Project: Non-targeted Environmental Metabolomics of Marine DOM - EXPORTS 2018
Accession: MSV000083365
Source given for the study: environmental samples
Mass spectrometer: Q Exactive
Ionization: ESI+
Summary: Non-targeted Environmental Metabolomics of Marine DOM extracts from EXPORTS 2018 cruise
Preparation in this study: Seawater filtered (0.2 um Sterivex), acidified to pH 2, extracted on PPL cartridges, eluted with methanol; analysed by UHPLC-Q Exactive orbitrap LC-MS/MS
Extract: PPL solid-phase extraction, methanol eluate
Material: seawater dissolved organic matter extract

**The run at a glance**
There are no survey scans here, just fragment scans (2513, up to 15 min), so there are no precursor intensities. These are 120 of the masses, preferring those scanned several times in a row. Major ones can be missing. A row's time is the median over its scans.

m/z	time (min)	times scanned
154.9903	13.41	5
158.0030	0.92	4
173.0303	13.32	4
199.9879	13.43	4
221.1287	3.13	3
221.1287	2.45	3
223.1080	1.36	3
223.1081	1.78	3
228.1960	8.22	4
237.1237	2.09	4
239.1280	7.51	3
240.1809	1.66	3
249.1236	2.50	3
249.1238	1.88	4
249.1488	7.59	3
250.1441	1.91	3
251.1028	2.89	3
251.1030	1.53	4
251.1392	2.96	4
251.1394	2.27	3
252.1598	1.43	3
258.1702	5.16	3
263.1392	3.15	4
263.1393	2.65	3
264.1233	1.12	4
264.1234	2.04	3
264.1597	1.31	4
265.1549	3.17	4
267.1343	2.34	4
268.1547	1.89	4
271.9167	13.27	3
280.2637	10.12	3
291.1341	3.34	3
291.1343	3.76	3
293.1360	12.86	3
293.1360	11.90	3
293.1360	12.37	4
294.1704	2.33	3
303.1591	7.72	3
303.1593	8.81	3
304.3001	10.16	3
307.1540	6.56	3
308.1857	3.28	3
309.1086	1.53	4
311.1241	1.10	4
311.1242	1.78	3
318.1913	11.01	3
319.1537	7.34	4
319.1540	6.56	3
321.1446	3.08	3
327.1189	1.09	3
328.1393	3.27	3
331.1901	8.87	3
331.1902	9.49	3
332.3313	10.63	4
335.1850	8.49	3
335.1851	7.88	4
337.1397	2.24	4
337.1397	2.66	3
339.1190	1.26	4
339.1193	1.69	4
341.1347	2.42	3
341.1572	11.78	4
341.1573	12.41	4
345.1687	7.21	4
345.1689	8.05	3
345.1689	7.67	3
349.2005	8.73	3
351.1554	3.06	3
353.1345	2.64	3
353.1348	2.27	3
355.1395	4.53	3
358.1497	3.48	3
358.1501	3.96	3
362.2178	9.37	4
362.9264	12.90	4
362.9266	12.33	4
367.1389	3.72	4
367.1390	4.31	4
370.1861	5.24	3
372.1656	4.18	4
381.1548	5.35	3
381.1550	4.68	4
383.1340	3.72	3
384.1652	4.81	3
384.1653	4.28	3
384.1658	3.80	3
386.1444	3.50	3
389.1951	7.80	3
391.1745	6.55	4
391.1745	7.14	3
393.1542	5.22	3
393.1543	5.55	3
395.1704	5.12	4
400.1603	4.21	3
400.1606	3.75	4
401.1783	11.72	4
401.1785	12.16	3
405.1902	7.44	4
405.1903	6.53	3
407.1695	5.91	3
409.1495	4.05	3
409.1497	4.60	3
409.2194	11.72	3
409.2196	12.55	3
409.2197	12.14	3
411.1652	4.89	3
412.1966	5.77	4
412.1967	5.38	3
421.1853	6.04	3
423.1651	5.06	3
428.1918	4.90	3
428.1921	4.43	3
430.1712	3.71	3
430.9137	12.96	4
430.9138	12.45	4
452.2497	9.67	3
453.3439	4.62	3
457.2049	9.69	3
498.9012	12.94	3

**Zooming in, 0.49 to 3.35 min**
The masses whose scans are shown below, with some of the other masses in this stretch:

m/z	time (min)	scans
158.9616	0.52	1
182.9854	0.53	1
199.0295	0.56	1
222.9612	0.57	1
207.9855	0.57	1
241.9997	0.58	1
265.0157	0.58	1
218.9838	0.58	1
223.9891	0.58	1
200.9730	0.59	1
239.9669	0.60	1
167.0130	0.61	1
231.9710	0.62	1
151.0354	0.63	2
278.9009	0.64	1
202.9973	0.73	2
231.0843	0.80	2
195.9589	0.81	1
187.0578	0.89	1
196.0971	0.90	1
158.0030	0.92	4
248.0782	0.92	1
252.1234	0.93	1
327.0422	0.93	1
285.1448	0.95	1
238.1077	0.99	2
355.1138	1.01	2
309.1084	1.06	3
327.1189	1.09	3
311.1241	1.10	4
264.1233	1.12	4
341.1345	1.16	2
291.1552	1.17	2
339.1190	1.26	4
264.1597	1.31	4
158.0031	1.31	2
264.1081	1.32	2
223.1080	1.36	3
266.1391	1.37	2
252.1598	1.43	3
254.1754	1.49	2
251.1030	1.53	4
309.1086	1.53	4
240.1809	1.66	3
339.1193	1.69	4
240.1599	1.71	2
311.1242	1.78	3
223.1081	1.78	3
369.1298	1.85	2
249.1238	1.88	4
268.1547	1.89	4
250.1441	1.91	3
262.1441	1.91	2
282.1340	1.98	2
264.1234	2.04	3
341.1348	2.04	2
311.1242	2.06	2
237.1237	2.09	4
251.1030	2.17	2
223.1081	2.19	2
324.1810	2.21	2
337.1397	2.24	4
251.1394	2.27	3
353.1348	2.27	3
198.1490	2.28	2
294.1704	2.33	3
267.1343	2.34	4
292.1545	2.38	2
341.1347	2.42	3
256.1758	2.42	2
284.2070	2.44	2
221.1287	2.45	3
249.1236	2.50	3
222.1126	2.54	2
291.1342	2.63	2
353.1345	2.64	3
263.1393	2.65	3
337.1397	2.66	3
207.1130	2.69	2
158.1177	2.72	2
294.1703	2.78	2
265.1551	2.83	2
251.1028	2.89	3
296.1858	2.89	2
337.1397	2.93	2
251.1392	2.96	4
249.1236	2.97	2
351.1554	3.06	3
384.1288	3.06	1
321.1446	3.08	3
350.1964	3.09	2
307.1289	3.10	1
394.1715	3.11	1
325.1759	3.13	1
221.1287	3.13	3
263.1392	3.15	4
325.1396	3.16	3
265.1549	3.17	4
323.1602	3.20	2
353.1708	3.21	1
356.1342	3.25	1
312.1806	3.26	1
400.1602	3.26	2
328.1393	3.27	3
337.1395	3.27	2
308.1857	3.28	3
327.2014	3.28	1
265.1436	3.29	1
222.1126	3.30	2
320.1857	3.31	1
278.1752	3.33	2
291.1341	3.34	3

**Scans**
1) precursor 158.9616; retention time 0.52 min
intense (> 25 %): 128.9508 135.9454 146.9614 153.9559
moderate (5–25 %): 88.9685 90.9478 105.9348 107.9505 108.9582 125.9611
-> Reads as salt cluster ion. (p = 0.80)

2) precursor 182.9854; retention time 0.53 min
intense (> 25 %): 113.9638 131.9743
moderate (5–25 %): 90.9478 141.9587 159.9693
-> Reads as inorganic or metal-containing ion. (p = 0.80)

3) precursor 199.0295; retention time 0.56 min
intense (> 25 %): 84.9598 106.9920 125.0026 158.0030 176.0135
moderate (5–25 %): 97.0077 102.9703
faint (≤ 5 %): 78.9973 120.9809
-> Probably not a sample metabolite as such: calcium adduct ion, CaC8H7N4+. (p = 0.72)

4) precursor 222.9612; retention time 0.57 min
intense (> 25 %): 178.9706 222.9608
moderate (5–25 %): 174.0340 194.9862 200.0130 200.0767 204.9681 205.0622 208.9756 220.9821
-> Reads as inorganic or metal-containing ion. A better scan would help confirm this. (p = 0.78)

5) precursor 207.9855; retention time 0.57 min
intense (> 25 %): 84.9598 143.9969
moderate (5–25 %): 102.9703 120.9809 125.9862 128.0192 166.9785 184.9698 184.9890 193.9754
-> Reads as inorganic or metal-containing ion. (p = 0.80)

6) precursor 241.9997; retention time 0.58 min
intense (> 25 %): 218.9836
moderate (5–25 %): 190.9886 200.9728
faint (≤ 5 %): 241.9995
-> Reads as inorganic or metal-containing ion. (p = 0.80)

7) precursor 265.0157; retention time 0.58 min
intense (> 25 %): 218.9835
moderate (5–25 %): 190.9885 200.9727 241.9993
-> Reads as metal adduct ion. (p = 0.66)

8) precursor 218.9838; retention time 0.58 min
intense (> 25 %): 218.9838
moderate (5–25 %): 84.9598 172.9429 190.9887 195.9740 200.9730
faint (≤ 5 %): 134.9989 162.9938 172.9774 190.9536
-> Reads as inorganic or metal-containing ion. (p = 0.80)

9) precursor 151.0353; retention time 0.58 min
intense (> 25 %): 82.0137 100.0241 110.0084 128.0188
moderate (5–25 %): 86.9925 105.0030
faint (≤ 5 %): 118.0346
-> Probably not a sample metabolite as such: magnesium adduct ion, MgC5H7N2O2+. (p = 0.79)

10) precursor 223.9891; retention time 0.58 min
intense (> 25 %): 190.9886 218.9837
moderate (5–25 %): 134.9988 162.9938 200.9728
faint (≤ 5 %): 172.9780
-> Reads as metal adduct ion. (p = 0.58)

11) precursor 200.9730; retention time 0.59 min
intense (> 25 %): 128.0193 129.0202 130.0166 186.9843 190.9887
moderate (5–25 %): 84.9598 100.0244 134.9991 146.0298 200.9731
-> Probably not a sample metabolite as such: calcium adduct ion, CaC8H3NO3+. A better scan would help confirm this. (p = 0.91)

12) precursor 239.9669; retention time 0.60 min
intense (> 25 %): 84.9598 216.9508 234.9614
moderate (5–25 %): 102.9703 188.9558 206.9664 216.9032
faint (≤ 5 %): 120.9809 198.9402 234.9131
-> Reads as inorganic or metal-containing ion. (p = 0.80)

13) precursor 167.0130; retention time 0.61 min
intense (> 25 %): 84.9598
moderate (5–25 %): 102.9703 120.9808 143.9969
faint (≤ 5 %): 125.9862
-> Reads as inorganic or metal-containing ion. (p = 0.80)

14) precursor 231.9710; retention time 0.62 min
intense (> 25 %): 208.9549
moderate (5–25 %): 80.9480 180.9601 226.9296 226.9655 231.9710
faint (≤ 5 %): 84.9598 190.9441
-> Reads as inorganic or metal-containing ion. (p = 0.80)

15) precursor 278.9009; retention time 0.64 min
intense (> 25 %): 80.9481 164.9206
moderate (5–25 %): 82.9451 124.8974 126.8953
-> Reads as inorganic or metal-containing ion. (p = 0.80)

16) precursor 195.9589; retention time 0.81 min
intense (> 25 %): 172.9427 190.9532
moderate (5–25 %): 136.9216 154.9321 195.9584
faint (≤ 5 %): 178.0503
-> Reads as inorganic or metal-containing ion. (p = 0.80)

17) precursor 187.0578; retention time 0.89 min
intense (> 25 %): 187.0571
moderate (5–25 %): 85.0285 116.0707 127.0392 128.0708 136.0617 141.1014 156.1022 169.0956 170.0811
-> By mass alone: 136.0617 C5H6N5+.

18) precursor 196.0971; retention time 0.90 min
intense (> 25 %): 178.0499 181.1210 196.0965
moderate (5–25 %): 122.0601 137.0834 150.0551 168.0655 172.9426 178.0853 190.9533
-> Composition C10H14NO3+; not identified further.

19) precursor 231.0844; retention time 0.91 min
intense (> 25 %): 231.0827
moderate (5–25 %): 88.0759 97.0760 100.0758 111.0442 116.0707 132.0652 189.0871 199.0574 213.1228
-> Losses from the precursor: CH4O to 199.0574. By mass alone: 100.0758 C5H10NO+, 97.0760 C5H9N2+, 88.0759 C4H10NO+.

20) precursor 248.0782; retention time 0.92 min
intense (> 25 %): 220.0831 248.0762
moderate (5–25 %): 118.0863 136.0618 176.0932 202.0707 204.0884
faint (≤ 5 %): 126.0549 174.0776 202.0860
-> Tentative formulas, best first: C10H10N5O3+, score 0.92. The first would be C10H9N5O3 as [M+H]+. If C10H10N5O3+: assigned product ions: 220.0831 C9H10N5O2+, 204.0884 C9H10N5O+, 176.0932 C8H10N5+, 174.0776 C8H8N5+, 136.0618 C5H6N5+, 126.0549 C6H8NO2+. Losses from the precursor: CO to 220.0831, CO2 to 204.0884, C2H2O3 to 174.0776.

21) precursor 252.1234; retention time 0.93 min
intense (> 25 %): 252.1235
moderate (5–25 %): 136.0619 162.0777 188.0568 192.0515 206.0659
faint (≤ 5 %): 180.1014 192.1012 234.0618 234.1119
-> Best ion formula, uncertain: C13H18NO4+. A better scan would help confirm this.

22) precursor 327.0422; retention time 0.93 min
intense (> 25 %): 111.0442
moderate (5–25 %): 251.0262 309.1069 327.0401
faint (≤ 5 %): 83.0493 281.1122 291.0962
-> Tentative formulas, best first: C18H12ClO4+, score 0.26. By mass alone: 111.0442 C6H7O2+.

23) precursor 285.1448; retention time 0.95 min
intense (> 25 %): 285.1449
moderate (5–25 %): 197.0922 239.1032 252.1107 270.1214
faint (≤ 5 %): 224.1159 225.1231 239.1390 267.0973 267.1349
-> [M+H]+ of C13H20N2O5, probably Palythene, CC=CNC1=C(OC)C(=NCC(=O)O)CC(O)(CO)C1. (p = 0.73). Likely class: Carboxylic acids and derivatives.
Possible structures for C13H20N2O5 [M+H]+ (probability):
- 0.73 Palythene, CC=CNC1=C(OC)C(=NCC(=O)O)CC(O)(CO)C1
- 0.27 none of these
Peak assignments:
- 197.0922 = C9H13N2O3+ loss of C4H8O2
- 224.1159 = C11H16N2O3+•
- 225.1231 = C11H17N2O3+ loss of C2H4O2
- 239.1032 = C11H15N2O4+ loss of C2H6O
- 239.1390 = C12H19N2O3+ loss of CH2O2
- 252.1107 = C12H16N2O4+•
- 267.1349 = C13H19N2O4+ loss of H2O
- 270.1214 = C12H18N2O5+•
- 285.1449 = precursor

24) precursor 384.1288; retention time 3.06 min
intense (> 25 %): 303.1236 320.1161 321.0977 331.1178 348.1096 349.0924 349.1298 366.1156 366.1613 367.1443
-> Best ion formula, uncertain: C17H22NO9+.

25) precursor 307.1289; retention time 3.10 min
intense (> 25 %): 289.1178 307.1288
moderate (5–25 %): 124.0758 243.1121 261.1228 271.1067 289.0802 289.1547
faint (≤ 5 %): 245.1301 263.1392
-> Best ion formula, uncertain: C15H19N2O5+. Possibly formed in the source. (p = 0.85).
Peak assignments:
- 124.0758 = C7H10NO+ loss of C8H9NO4
- 243.1121 = C14H15N2O2+ loss of CH2O2 + H2O
- 261.1228 = C14H17N2O3+ loss of CH2O2
- 263.1392 = C14H19N2O3+ loss of CO2
- 289.1178 = C15H17N2O4+ loss of H2O
- 307.1288 = precursor

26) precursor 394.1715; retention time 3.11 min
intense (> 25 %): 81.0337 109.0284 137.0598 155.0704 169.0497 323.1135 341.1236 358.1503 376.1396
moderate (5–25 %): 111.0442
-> Best ion formula, uncertain: C16H28NO10+. (p = 0.72).
Peak assignments:
- 81.0337 = C5H5O+
- 109.0284 = C6H5O2+
- 111.0442 = C6H7O2+
- 137.0598 = C8H9O2+
- 155.0704 = C8H11O3+
- 169.0497 = C8H9O4+
- 323.1135 = C16H19O7+
- 341.1236 = C16H21O8+ loss of 2 H2O + NH3
- 358.1503 = C16H24NO8+ loss of 2 H2O

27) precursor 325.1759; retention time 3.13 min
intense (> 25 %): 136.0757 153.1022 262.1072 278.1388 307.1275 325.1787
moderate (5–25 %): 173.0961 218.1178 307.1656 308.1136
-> Losses from the precursor: H2O to 307.1656. By mass alone: 153.1022 C8H13N2O+, 136.0757 C8H10NO+.

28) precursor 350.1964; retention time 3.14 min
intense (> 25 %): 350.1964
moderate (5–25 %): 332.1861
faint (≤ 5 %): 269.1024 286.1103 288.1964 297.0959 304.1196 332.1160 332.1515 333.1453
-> Best ion formula, uncertain: C19H28NO5+.

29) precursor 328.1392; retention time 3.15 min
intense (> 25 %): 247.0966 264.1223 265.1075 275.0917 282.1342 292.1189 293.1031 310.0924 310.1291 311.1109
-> Losses from the precursor: H2O to 310.1291, H2O + NH3 to 293.1031, 2 H2O to 292.1189, CH2O2 + H2O to 264.1223.

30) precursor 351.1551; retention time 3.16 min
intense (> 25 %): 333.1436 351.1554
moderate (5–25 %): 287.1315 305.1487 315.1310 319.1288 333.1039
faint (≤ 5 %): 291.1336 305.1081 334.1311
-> Best ion formula, uncertain: C17H23N2O6+. (p = 0.85).
Peak assignments:
- 291.1336 = C15H19N2O4+ loss of C2H4O2
- 305.1487 = C16H21N2O4+ loss of CH2O2
- 319.1288 = C16H19N2O5+ loss of CH4O
- 333.1436 = C17H21N2O5+ loss of H2O
- 351.1554 = precursor

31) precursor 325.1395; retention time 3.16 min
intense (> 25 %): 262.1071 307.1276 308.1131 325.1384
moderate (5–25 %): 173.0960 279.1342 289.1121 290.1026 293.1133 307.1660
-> Composition C15H21N2O6+; not identified further. (p = 0.99).
Peak assignments:
- 173.0960 = C12H13O+ loss of C3H8N2O5
- 262.1071 = C14H16NO4+ loss of CH5NO2
- 279.1342 = C14H19N2O4+ loss of CH2O2
- 290.1026 = C15H16NO5+ loss of H2O + NH3
- 293.1133 = C14H17N2O5+ loss of CH4O
- 308.1131 = C15H18NO6+ loss of NH3
- 325.1384 = precursor

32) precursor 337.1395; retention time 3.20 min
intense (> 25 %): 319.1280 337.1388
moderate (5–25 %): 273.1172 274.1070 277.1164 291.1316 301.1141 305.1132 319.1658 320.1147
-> Composition C16H21N2O6+; not identified further.

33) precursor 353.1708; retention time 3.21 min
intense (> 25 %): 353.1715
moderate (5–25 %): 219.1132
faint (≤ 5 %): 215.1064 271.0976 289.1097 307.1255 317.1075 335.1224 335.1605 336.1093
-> Tentative formulas, best first: C17H25N2O6+, score 0.86. The first would be C17H24N2O6 as [M+H]+. If C17H25N2O6+: peaks explained: 335.1605 C17H23N2O5+, 271.0976 C16H15O4+, 219.1132 C12H15N2O2+, 215.1064 C14H15O2+. Losses from the precursor: H2O to 335.1605.

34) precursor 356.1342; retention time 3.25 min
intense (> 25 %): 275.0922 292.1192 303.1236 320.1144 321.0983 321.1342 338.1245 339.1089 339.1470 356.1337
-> Best ion formula, uncertain: C16H22NO8+. (p = 0.53).
Peak assignments:
- 275.0922 = C15H15O5+
- 292.1192 = C15H18NO5+ loss of CH2O2 + H2O
- 320.1144 = C16H18NO6+ loss of 2 H2O
- 321.0983 = C16H17O7+ loss of H2O + NH3
- 338.1245 = C16H20NO7+ loss of H2O
- 339.1089 = C16H19O8+ loss of NH3
- 356.1337 = precursor

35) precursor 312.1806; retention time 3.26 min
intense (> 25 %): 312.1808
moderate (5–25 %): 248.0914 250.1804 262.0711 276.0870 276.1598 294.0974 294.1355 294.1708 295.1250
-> Best ion formula, uncertain: C16H26NO5+.

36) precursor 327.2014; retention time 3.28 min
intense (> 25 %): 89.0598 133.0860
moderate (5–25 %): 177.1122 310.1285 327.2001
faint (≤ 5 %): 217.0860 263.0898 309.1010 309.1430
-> Likely heptaethylene glycol, OCCOCCOCCOCCOCCOCCOCCO or a close isomer (C14H30O8, [M+H]+). (p = 0.70).
Possible structures for C14H30O8 [M+H]+ (probability):
- 0.14 heptaethylene glycol, OCCOCCOCCOCCOCCOCCOCCO
- 0.86 none of these
Peak assignments:
- 89.0598 = C4H9O2+
- 133.0860 = C6H13O3+ loss of C8H18O5
- 177.1122 = C8H17O4+ loss of C6H14O4
- 327.2001 = precursor

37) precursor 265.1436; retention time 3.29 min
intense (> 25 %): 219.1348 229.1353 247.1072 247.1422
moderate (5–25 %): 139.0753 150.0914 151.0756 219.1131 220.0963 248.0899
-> Likely formula C15H20O4 ([M+H]+, ion C15H21O4+).

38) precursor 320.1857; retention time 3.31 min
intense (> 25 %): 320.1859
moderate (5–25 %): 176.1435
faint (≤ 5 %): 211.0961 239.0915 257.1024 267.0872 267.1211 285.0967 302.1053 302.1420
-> Best ion formula, uncertain: C18H26NO4+. A better scan would help confirm this. (p = 0.80).
Peak assignments:
- 176.1435 = C12H18N+ loss of C6H8O4
- 211.0961 = C11H15O4+ loss of C7H11N
- 320.1859 = precursor

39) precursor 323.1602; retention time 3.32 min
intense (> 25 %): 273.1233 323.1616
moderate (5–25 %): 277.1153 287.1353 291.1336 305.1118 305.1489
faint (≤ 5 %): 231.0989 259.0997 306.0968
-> Best ion formula, uncertain: C16H23N2O5+. (p = 0.81).
Peak assignments:
- 273.1233 = C15H17N2O3+
- 291.1336 = C15H19N2O4+ loss of CH4O
- 305.1489 = C16H21N2O4+ loss of H2O
- 323.1616 = precursor

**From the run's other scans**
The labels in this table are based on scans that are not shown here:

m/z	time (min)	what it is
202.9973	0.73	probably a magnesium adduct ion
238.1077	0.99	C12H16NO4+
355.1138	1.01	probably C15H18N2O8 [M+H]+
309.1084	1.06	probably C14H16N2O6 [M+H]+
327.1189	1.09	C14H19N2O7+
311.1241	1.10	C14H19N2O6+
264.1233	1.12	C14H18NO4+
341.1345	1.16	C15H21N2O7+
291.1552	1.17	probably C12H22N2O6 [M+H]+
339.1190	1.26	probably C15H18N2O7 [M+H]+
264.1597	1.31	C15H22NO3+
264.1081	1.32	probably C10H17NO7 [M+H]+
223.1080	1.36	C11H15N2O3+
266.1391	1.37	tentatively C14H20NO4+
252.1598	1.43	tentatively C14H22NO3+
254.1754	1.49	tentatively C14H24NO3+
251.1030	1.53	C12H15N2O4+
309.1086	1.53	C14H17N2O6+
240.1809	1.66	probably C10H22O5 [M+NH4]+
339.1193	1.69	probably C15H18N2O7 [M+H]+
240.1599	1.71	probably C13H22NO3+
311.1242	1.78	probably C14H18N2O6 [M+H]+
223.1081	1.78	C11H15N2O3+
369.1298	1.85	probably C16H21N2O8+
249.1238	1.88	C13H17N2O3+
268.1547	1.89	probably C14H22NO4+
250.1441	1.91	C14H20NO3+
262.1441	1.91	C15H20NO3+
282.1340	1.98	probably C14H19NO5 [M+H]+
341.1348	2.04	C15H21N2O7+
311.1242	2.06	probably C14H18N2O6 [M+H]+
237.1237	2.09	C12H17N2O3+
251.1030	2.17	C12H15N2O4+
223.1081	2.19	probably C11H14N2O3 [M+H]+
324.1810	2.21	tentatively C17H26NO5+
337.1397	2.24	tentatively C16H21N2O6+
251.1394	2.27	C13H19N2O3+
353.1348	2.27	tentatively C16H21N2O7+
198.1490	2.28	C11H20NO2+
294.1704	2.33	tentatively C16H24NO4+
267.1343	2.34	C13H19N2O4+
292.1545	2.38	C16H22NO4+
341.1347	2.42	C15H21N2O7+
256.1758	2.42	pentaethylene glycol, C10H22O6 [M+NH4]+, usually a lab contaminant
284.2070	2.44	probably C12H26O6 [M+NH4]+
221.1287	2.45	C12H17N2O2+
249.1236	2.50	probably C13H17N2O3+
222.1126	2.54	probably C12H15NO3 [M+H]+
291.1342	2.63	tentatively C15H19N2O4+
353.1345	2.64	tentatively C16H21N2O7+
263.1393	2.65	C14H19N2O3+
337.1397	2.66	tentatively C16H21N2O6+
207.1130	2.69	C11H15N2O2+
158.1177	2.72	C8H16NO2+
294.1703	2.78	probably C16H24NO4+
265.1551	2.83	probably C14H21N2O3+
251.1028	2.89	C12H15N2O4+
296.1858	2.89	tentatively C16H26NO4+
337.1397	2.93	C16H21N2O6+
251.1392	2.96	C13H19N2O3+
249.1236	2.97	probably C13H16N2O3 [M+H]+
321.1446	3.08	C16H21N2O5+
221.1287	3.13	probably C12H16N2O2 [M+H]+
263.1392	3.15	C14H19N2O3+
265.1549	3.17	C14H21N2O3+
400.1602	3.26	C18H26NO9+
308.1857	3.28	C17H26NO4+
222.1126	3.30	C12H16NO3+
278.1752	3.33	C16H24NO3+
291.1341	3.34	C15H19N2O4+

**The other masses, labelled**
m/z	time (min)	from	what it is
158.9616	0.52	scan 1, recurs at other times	probably a salt cluster ion (perhaps background, or a peak's tail)
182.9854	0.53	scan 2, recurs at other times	probably an inorganic or metal-containing ion (perhaps background, or a peak's tail)
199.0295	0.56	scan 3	probably a calcium adduct ion
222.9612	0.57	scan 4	probably an inorganic or metal-containing ion
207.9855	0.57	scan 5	probably an inorganic or metal-containing ion
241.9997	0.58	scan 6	probably an inorganic or metal-containing ion
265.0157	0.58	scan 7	probably a metal adduct ion
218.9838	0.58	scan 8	probably an inorganic or metal-containing ion
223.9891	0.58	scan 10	probably a metal adduct ion
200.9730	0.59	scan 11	probably a calcium adduct ion
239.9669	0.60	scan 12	probably an inorganic or metal-containing ion
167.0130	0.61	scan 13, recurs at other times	probably an inorganic or metal-containing ion (perhaps background, or a peak's tail)
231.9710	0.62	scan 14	probably an inorganic or metal-containing ion
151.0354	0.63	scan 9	probably a magnesium adduct ion
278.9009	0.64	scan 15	probably an inorganic or metal-containing ion
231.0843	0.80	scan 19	not assigned
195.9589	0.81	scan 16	probably an inorganic or metal-containing ion
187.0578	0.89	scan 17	not assigned
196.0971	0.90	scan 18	probably C10H14NO3+
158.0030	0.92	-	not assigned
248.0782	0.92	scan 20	not assigned
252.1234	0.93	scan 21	tentatively C13H18NO4+
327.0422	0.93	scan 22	not assigned
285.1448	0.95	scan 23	likely Palythene, C13H20N2O5 [M+H]+
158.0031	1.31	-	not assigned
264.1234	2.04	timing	probably [M+H-H2O]+ of the molecule that gives 282.1340 (C14H19NO5)
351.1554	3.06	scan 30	tentatively C17H23N2O6+
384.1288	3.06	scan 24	tentatively C17H22NO9+
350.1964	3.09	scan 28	tentatively C19H28NO5+
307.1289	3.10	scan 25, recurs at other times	tentatively C15H19N2O5+ (perhaps background, or a peak's tail)
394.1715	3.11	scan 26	tentatively C16H28NO10+
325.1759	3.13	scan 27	not assigned
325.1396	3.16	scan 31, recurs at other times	C15H21N2O6+ (perhaps background, or a peak's tail)
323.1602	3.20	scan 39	tentatively C16H23N2O5+
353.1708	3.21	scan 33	not assigned
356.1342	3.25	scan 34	tentatively C16H22NO8+
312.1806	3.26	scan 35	tentatively C16H26NO5+
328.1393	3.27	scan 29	not assigned
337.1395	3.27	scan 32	probably C16H21N2O6+
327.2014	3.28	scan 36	likely heptaethylene glycol or an isomer, C14H30O8 [M+H]+, usually a lab contaminant
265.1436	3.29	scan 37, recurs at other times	probably C15H20O4 [M+H]+ (perhaps background, or a peak's tail)
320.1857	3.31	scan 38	tentatively C18H26NO4+

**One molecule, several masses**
- At 1.98 min, 2 masses probably come from one molecule, C14H19NO5: 282.1340 [M+H]+ and 264.1234 [M+H-H2O]+.